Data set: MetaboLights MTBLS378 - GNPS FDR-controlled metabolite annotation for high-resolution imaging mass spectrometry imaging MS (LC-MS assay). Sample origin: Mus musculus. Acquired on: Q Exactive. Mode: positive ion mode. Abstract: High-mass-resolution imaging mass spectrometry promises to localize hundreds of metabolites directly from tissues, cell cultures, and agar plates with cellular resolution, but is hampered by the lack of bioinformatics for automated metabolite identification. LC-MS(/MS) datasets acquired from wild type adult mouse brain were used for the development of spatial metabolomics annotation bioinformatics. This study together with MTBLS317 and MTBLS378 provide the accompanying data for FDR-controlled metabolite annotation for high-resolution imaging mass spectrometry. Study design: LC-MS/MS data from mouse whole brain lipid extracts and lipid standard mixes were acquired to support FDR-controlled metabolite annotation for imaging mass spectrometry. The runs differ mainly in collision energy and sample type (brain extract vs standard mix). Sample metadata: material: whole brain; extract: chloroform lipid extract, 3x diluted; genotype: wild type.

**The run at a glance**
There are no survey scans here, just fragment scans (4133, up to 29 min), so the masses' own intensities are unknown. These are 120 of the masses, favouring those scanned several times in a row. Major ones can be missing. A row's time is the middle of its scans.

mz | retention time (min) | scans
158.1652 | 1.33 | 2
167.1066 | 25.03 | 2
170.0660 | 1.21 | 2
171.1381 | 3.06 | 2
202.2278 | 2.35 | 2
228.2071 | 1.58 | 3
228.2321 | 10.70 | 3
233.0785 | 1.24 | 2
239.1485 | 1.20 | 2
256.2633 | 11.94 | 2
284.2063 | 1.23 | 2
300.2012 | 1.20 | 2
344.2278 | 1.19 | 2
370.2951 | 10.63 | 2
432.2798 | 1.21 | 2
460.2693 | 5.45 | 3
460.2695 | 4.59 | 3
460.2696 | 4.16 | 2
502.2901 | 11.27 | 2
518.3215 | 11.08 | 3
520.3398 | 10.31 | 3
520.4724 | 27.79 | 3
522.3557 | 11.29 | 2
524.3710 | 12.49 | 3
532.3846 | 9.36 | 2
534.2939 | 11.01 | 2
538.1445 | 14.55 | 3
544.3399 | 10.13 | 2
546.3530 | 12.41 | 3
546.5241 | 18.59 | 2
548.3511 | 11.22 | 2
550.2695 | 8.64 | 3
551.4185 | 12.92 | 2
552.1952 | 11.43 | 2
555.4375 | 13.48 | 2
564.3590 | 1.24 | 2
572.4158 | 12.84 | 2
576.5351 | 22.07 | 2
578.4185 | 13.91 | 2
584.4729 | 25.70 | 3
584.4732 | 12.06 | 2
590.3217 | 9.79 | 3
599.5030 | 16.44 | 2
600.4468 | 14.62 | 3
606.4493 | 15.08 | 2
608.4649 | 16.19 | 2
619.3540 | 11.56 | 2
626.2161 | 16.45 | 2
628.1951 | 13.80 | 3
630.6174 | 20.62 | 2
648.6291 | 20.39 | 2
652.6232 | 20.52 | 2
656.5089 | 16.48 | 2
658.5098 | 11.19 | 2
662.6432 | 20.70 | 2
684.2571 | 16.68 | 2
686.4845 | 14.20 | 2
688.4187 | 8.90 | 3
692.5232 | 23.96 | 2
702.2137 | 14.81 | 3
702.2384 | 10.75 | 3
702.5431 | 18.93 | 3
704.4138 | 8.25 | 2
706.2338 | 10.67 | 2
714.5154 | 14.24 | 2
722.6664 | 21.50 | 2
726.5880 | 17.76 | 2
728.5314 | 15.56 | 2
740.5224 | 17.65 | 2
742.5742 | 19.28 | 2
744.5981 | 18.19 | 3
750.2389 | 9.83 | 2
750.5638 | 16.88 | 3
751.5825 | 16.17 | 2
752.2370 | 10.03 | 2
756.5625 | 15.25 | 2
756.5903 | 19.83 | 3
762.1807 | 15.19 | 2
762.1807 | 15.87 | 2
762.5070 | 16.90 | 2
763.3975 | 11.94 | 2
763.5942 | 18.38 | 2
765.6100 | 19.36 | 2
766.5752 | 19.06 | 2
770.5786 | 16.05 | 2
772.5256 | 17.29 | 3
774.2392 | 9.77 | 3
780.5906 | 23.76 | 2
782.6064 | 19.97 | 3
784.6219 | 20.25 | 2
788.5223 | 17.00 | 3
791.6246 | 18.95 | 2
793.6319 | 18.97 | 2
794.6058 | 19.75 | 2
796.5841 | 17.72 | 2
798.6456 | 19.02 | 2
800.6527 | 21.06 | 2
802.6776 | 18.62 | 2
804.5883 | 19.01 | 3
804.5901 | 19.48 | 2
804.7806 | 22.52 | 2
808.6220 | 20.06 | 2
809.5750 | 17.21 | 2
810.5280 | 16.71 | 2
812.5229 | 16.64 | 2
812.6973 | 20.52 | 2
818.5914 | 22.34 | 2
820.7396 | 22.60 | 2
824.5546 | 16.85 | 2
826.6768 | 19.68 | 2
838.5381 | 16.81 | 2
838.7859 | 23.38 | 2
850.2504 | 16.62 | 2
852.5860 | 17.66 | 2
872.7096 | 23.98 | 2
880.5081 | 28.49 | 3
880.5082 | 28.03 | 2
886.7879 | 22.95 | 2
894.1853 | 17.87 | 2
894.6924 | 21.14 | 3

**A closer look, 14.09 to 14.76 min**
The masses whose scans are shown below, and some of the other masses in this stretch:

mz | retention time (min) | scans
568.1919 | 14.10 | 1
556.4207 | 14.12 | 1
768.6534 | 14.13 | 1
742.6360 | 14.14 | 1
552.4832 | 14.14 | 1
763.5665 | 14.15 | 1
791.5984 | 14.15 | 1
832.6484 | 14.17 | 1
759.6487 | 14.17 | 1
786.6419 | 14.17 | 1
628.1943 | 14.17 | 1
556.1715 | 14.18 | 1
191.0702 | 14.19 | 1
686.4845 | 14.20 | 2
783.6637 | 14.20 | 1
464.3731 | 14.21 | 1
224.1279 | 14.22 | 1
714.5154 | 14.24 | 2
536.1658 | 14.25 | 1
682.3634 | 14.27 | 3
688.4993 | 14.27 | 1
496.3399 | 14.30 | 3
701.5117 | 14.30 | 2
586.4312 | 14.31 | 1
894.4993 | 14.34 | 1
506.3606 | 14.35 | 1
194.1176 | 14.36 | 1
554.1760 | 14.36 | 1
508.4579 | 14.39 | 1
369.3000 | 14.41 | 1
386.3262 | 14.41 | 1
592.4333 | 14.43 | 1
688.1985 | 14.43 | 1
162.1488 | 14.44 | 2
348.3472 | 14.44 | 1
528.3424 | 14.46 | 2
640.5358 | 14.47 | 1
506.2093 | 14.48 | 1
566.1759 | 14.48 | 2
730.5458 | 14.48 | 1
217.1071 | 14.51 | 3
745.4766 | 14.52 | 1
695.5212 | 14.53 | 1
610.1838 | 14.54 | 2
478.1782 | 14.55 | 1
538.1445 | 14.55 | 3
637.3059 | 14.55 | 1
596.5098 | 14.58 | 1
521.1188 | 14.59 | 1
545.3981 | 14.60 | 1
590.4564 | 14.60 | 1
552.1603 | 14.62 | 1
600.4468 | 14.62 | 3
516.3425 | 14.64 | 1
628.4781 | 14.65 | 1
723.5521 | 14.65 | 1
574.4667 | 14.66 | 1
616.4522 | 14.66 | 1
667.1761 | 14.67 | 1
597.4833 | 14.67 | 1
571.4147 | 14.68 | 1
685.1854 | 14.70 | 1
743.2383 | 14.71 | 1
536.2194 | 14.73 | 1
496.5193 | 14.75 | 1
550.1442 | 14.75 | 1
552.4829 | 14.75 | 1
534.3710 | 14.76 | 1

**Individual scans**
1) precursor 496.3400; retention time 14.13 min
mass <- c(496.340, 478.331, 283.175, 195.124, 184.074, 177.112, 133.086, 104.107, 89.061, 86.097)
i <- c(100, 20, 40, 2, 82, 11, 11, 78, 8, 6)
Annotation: [M+H]+ of LPC 16:0, C24H50NO7P (rule-based lipid annotation).
Assigned peaks:
  86.097: C5H12N+
  104.107: C5H14NO+
  478.331: C24H49NO6P+
  496.340: C24H51NO7P+ precursor

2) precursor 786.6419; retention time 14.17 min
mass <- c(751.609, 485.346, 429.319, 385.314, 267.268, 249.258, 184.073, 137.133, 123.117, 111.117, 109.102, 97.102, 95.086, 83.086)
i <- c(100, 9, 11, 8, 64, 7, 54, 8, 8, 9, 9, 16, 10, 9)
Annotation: Small ions: 137.133 C10H17+, 123.117 C9H15+, 111.117 C8H15+, 109.102 C8H13+, 97.102 C7H13+, 95.086 C7H11+, 83.086 C6H11+. Formula: undetermined. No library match.

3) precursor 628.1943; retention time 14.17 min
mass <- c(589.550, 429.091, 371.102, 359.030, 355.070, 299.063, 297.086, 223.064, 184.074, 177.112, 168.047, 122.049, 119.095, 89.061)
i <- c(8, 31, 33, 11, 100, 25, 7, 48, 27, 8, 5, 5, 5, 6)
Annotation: Likely siloxane background ion.

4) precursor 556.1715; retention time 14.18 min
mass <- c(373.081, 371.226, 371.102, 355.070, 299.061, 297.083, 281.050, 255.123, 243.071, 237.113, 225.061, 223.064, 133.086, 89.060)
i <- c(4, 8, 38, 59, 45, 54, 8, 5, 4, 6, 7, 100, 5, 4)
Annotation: Likely siloxane background ion.

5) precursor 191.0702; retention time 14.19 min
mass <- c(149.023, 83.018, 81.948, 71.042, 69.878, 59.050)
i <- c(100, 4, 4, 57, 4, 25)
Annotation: Ion formula probably C11H11O3+.
Assigned peaks:
  59.050: C3H7O+
  149.023: C8H5O3+

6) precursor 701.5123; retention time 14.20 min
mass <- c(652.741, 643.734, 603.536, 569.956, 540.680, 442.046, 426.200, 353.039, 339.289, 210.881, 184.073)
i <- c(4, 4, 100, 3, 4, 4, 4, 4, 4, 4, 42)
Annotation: Losses from the precursor: H3PO4 to 603.536. Ranked ion formulas (unconfirmed): C39H74O8P+, score 0.61. Top candidate: [M+H]+ of C39H73O8P. If C39H74O8P+: assigned ions: 603.536 C39H71O4+, 339.289 C21H39O3+. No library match.

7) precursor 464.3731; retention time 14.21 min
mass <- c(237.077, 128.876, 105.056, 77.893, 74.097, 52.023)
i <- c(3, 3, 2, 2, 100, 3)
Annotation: Ion formula probably C28H50NO4+.
Assigned peaks:
  74.097: C4H12N+

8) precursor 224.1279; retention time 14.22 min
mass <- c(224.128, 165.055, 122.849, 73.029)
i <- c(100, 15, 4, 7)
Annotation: Composition C12H18NO3+; not identified further. This scan alone may not settle the call.
Assigned peaks:
  73.029: C3H5O2+
  165.055: C9H9O3+
  224.128: C12H18NO3+ precursor

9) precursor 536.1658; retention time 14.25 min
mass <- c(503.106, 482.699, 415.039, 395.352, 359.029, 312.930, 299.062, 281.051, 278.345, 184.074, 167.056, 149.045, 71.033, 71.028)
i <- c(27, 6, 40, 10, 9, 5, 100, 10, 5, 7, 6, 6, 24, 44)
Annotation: Likely siloxane background ion.

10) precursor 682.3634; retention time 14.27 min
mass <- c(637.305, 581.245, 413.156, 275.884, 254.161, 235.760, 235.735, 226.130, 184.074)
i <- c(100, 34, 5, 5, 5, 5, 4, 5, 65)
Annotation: C37H45FN9O3+ fits the precursor's mass; [M+H]+ of C37H44FN9O3. Structure not assigned.
Assigned peaks:
  226.130: C9H16N5O2+
  254.161: C11H20N5O2+
  413.156: C27H22FO3+
  581.245: C31H30FN8O3+
  637.305: C35H38FN8O3+

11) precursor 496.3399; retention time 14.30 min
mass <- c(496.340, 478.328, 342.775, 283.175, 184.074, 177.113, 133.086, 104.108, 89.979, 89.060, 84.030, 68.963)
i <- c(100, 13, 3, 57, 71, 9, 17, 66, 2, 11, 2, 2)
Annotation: Fragments are those of a lysophosphatidylcholine. Mass fits LPC 16:0, C24H50NO7P, as [M+H]+.
Assigned peaks:
  104.108: C5H14NO+
  478.328: C24H49NO6P+
  496.340: C24H51NO7P+ precursor

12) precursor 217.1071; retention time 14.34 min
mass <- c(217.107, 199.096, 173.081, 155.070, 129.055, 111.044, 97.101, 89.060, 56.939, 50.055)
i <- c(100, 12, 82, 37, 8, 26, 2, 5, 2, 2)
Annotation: Tentatively Lactone G (AA-DEG), O=C1CCCCC(=O)OCCOCCO1 (C10H16O5, [M+H]+). This scan alone may not settle the call.
Chance of each structure for C10H16O5 [M+H]+:
  Lactone G (AA-DEG), O=C1CCCCC(=O)OCCOCCO1, p=0.58
  something else, p=0.42
Assigned peaks:
  89.060: C4H9O2+
  111.044: C6H7O2+
  129.055: C6H9O3+
  155.070: C8H11O3+
  173.081: C8H13O4+
  199.096: C10H15O4+
  217.107: C10H17O5+ precursor

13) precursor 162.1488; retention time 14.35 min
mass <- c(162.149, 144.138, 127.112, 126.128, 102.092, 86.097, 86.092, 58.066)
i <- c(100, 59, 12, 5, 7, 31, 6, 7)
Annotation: Composition C8H20NO2+; not identified further.
Assigned peaks:
  58.066: C3H8N+
  86.097: C5H12N+
  102.092: C5H12NO+
  126.128: C8H16N+
  127.112: C8H15O+
  144.138: C8H18NO+
  162.149: C8H20NO2+ precursor

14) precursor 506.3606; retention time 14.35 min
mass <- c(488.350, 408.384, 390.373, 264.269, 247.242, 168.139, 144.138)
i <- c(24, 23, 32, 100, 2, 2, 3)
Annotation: Probably CerP 26:1;O2, C26H52NO6P, as [M+H]+.
Assigned peaks:
  264.269: C18H34N+
  408.384: C26H50NO2+
  488.350: C26H51NO5P+

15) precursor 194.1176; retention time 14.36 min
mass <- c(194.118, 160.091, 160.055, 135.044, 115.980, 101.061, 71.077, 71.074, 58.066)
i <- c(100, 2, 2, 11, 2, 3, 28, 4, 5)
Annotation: Composition C11H16NO2+; not identified further. This scan alone may not settle the call.

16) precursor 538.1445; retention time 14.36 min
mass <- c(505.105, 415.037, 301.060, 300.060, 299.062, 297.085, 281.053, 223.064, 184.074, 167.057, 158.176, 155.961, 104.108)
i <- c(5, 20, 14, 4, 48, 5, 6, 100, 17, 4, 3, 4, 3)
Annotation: Likely siloxane background ion.

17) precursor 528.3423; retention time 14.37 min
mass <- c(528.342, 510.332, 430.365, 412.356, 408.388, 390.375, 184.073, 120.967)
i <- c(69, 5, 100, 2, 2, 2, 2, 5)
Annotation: [M+Na]+ of CerP 26:1;O2, C26H52NO6P.
Assigned peaks:
  430.365: C26H49NNaO2+
  510.332: C26H50NNaO5P+
  528.342: C26H52NNaO6P+ precursor

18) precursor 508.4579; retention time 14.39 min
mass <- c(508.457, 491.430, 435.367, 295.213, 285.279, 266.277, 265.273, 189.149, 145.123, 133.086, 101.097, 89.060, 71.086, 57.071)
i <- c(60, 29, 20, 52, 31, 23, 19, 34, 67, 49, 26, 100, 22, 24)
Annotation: C28H62NO6+; most likely C28H58O6 as [M+NH4]+. No structure assigned.
Chance of each structure for C28H58O6 [M+NH4]+:
  CCCCCCCCCCCCCCOCCOCCOCCOCCOCCOCCCC (in silico), p=0.20
  something else, p=0.80
Assigned peaks:
  57.071: C4H9+
  71.086: C5H11+
  101.097: C6H13O+
  145.123: C8H17O2+
  189.149: C10H21O3+
  295.213: C14H31O6+
  435.367: C24H51O6+
  491.430: C28H59O6+
  508.457: C28H62NO6+ precursor

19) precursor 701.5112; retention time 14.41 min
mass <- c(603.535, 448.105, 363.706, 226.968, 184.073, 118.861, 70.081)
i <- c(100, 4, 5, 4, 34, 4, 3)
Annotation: Losses from the precursor: H3PO4 to 603.535. Ranked ion formulas (unconfirmed): C39H74O8P+, score 0.29. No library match.

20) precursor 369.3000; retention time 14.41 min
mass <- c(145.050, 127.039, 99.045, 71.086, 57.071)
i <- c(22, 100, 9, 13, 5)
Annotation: C22H41O4+; most likely C22H40O4 as [M+H]+. No structure assigned. Likely class: Fatty Acyls.
Assigned peaks:
  57.071: C4H9+
  71.086: C5H11+
  99.045: C5H7O2+
  127.039: C6H7O3+
  145.050: C6H9O4+

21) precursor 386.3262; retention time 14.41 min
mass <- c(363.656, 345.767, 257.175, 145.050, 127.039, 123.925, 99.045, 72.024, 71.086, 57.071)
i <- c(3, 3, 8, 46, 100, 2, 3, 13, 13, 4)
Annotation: Appears at about the same time as scan 20, and together they fit one molecule, C22H40O4, as [M+H]+ there and [M+NH4]+ here. So this ion is probably C22H44NO4+.
Assigned peaks:
  57.071: C4H9+
  71.086: C5H11+
  127.039: C6H7O3+
  145.050: C6H9O4+
  257.175: C14H25O4+

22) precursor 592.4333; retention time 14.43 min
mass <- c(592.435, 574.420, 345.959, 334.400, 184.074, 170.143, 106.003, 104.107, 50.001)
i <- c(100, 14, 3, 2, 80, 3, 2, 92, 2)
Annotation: [M+H]+ of LPC 23:1, C31H62NO7P (rule-based lipid annotation).
Assigned peaks:
  104.107: C5H14NO+
  592.435: C31H63NO7P+ precursor

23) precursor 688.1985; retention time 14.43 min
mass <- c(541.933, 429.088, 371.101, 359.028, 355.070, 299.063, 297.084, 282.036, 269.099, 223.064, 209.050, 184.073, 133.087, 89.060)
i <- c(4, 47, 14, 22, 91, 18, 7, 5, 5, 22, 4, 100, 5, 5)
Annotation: Likely siloxane background ion.

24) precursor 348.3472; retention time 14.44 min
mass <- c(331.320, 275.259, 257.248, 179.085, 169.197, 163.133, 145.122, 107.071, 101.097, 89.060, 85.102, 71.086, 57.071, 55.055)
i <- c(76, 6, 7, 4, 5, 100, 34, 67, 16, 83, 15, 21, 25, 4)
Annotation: C20H46NO3+; most likely C20H42O3 as [M+NH4]+. No structure assigned. Likely class: Organooxygen compounds.
Chance of each structure for C20H42O3 [M+NH4]+:
  1-[2-(2-butoxyethoxy)ethoxy]dodecane, CCCCCCCCCCCCOCCOCCOCCCC, p=0.44
  something else, p=0.56
Assigned peaks:
  55.055: C4H7+
  57.071: C4H9+
  71.086: C5H11+
  85.102: C6H13+
  101.097: C6H13O+
  107.071: C4H11O3+
  145.122: C8H17O2+
  163.133: C8H19O3+
  275.259: C16H35O3+
  331.320: C20H43O3+

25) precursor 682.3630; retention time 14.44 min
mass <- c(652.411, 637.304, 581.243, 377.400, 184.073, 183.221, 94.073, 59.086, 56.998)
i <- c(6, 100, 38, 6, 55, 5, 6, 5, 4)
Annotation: Losses from the precursor: C2H7N to 637.304. Ranked ion formulas (unconfirmed): C29H57NNaO15+, score 0.17. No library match.

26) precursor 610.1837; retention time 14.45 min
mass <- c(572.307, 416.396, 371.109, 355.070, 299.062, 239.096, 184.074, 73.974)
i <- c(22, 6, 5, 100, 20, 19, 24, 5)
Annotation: Likely siloxane background ion.

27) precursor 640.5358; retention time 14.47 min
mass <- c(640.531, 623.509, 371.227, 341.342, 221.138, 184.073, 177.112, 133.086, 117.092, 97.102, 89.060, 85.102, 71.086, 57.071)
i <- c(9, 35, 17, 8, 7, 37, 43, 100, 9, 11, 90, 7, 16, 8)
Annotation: Losses from the precursor: NH3 to 623.509. Small ions: 133.086 C6H13O3+, 117.092 C6H13O2+, 97.102 C7H13+, 89.060 C4H9O2+, 85.102 C6H13+. Commonly read as 133.086 (polyethylene glycol unit), 89.060 (polyethylene glycol unit), though other structures fit. Formula: undetermined. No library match.

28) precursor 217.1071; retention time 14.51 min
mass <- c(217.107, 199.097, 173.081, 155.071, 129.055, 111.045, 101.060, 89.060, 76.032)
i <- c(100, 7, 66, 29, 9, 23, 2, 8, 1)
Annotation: Tentatively Lactone G (AA-DEG), O=C1CCCCC(=O)OCCOCCO1 (C10H16O5, [M+H]+). This scan alone may not settle the call.
Chance of each structure for C10H16O5 [M+H]+:
  Lactone G (AA-DEG), O=C1CCCCC(=O)OCCOCCO1, p=0.58
  something else, p=0.42
Assigned peaks:
  89.060: C4H9O2+
  111.045: C6H7O2+
  129.055: C6H9O3+
  155.071: C8H11O3+
  173.081: C8H13O4+
  199.097: C10H15O4+
  217.107: C10H17O5+ precursor

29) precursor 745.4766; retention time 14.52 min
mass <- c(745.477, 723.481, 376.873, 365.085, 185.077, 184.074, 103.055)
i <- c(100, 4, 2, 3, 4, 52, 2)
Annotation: C38H70N2O10P+; most likely C38H66NO10P as [M+NH4]+. No structure assigned.

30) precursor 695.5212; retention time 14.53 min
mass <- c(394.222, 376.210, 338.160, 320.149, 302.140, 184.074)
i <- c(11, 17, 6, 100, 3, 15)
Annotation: Ranked ion formulas (unconfirmed): C39H71N2O8+, score 0.47. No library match.

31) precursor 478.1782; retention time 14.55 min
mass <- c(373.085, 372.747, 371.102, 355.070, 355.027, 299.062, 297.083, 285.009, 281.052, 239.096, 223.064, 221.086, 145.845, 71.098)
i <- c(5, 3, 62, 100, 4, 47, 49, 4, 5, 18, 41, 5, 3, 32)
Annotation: Likely siloxane background ion.

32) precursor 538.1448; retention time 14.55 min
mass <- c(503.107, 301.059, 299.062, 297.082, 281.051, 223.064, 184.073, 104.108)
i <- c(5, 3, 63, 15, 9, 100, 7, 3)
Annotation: Likely siloxane background ion.

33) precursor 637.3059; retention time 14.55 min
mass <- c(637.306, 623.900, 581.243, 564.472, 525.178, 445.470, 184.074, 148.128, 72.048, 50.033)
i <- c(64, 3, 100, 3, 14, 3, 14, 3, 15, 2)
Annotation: Ion formula probably C33H51O8P2+. Another ion of the same compound would help confirm this.
Assigned peaks:
  581.243: C29H43O8P2+
  637.306: C33H51O8P2+ precursor

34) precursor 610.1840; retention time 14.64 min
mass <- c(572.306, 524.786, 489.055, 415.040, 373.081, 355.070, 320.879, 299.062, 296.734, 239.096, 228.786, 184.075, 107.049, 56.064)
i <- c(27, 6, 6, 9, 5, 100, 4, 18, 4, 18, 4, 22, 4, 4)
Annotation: Likely siloxane background ion.

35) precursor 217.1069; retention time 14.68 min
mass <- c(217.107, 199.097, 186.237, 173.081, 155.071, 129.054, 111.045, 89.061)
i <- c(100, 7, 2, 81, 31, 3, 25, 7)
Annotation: Tentatively Lactone G (AA-DEG), O=C1CCCCC(=O)OCCOCCO1 (C10H16O5, [M+H]+). This scan alone may not settle the call.
Chance of each structure for C10H16O5 [M+H]+:
  Lactone G (AA-DEG), O=C1CCCCC(=O)OCCOCCO1, p=0.58
  something else, p=0.42
Assigned peaks:
  89.061: C4H9O2+
  111.045: C6H7O2+
  155.071: C8H11O3+
  173.081: C8H13O4+
  199.097: C10H15O4+
  217.107: C10H17O5+ precursor

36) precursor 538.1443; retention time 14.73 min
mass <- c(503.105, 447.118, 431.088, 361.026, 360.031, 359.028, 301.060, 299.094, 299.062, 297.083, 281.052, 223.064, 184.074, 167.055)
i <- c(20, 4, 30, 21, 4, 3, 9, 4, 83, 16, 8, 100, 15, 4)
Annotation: Likely siloxane background ion.

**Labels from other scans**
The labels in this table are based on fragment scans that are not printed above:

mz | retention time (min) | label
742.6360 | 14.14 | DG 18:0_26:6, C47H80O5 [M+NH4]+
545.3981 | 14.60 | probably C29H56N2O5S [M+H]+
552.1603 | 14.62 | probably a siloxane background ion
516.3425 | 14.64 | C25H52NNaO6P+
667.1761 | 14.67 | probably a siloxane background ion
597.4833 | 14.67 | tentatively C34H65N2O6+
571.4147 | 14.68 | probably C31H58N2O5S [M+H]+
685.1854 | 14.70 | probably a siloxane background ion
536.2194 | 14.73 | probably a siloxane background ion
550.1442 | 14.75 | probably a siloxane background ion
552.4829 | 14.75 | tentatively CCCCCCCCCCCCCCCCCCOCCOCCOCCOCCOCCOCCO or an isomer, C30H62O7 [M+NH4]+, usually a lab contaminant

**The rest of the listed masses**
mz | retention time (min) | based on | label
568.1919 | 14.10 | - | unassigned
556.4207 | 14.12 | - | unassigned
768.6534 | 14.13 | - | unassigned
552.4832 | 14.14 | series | probably an ethoxylated polymer, in a series with steps of C2H4O
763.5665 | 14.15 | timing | probably [M+K]+ of the molecule that gives 742.6360 (DG 18:0_26:6)
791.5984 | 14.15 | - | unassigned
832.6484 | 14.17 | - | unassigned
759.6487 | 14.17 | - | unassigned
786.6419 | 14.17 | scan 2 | unassigned
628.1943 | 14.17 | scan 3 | probably a siloxane background ion
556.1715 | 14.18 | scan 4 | probably a siloxane background ion
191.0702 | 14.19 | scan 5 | tentatively C11H11O3+
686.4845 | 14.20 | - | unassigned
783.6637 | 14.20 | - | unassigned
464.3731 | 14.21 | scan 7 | tentatively C28H50NO4+
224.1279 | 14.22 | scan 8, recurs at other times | probably C12H18NO3+ (perhaps background, or a peak's tail)
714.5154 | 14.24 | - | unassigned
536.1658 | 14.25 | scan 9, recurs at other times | probably a siloxane background ion (perhaps background, or a peak's tail)
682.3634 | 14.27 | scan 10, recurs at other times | probably C37H44FN9O3 [M+H]+ (perhaps background, or a peak's tail)
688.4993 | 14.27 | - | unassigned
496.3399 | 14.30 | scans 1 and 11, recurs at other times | LPC 16:0, C24H50NO7P [M+H]+ (perhaps background, or a peak's tail)
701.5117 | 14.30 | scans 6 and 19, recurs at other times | unassigned (perhaps background, or a peak's tail)
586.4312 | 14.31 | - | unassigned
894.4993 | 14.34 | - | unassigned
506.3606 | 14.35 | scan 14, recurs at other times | likely CerP 26:1;O2, C26H52NO6P [M+H]+, often an added standard (perhaps background, or a peak's tail)
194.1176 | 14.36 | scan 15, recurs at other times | probably C11H16NO2+ (perhaps background, or a peak's tail)
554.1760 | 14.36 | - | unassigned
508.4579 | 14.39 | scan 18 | probably C28H58O6 [M+NH4]+, in a PEG-type series, so probably a contaminant
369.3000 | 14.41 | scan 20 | probably C22H40O4 [M+H]+
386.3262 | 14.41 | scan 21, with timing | probably [M+NH4]+ of the molecule that gives 369.3000 (C22H40O4)
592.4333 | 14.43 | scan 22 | LPC 23:1, C31H62NO7P [M+H]+
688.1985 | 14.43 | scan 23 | probably a siloxane background ion
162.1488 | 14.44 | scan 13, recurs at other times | C8H20NO2+ (perhaps background, or a peak's tail)
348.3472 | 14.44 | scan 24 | probably C20H42O3 [M+NH4]+
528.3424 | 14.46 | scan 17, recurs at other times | CerP 26:1;O2, C26H52NO6P [M+Na]+ (perhaps background, or a peak's tail)
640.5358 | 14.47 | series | probably an ethoxylated polymer, in a series with steps of C2H4O
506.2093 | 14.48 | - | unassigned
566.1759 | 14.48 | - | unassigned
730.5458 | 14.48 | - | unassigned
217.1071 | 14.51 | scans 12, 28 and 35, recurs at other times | tentatively Lactone G (AA-DEG), C10H16O5 [M+H]+, usually a lab contaminant (perhaps background, or a peak's tail)
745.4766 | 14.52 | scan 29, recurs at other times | probably C38H66NO10P [M+NH4]+ (perhaps background, or a peak's tail)
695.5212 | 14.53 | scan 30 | unassigned
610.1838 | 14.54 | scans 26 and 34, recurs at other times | probably a siloxane background ion (perhaps background, or a peak's tail)
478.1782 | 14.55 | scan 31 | probably a siloxane background ion
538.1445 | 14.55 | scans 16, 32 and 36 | probably a siloxane background ion
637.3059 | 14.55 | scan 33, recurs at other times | tentatively C33H51O8P2+ (perhaps background, or a peak's tail)
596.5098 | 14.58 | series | probably an ethoxylated polymer, in a series with steps of C2H4O
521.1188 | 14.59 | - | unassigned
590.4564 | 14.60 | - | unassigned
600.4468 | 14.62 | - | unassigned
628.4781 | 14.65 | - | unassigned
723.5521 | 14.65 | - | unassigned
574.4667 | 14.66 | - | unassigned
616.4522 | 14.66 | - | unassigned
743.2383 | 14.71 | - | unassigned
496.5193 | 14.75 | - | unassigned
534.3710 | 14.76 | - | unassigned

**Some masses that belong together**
- At 14.14 min, 2 masses probably come from one molecule, DG 18:0_26:6 (C47H80O5): 742.6360 [M+NH4]+ and 763.5665 [M+K]+.
- At 14.41 min, 2 masses probably come from one molecule, C22H40O4: 369.3000 [M+H]+ and 386.3262 [M+NH4]+.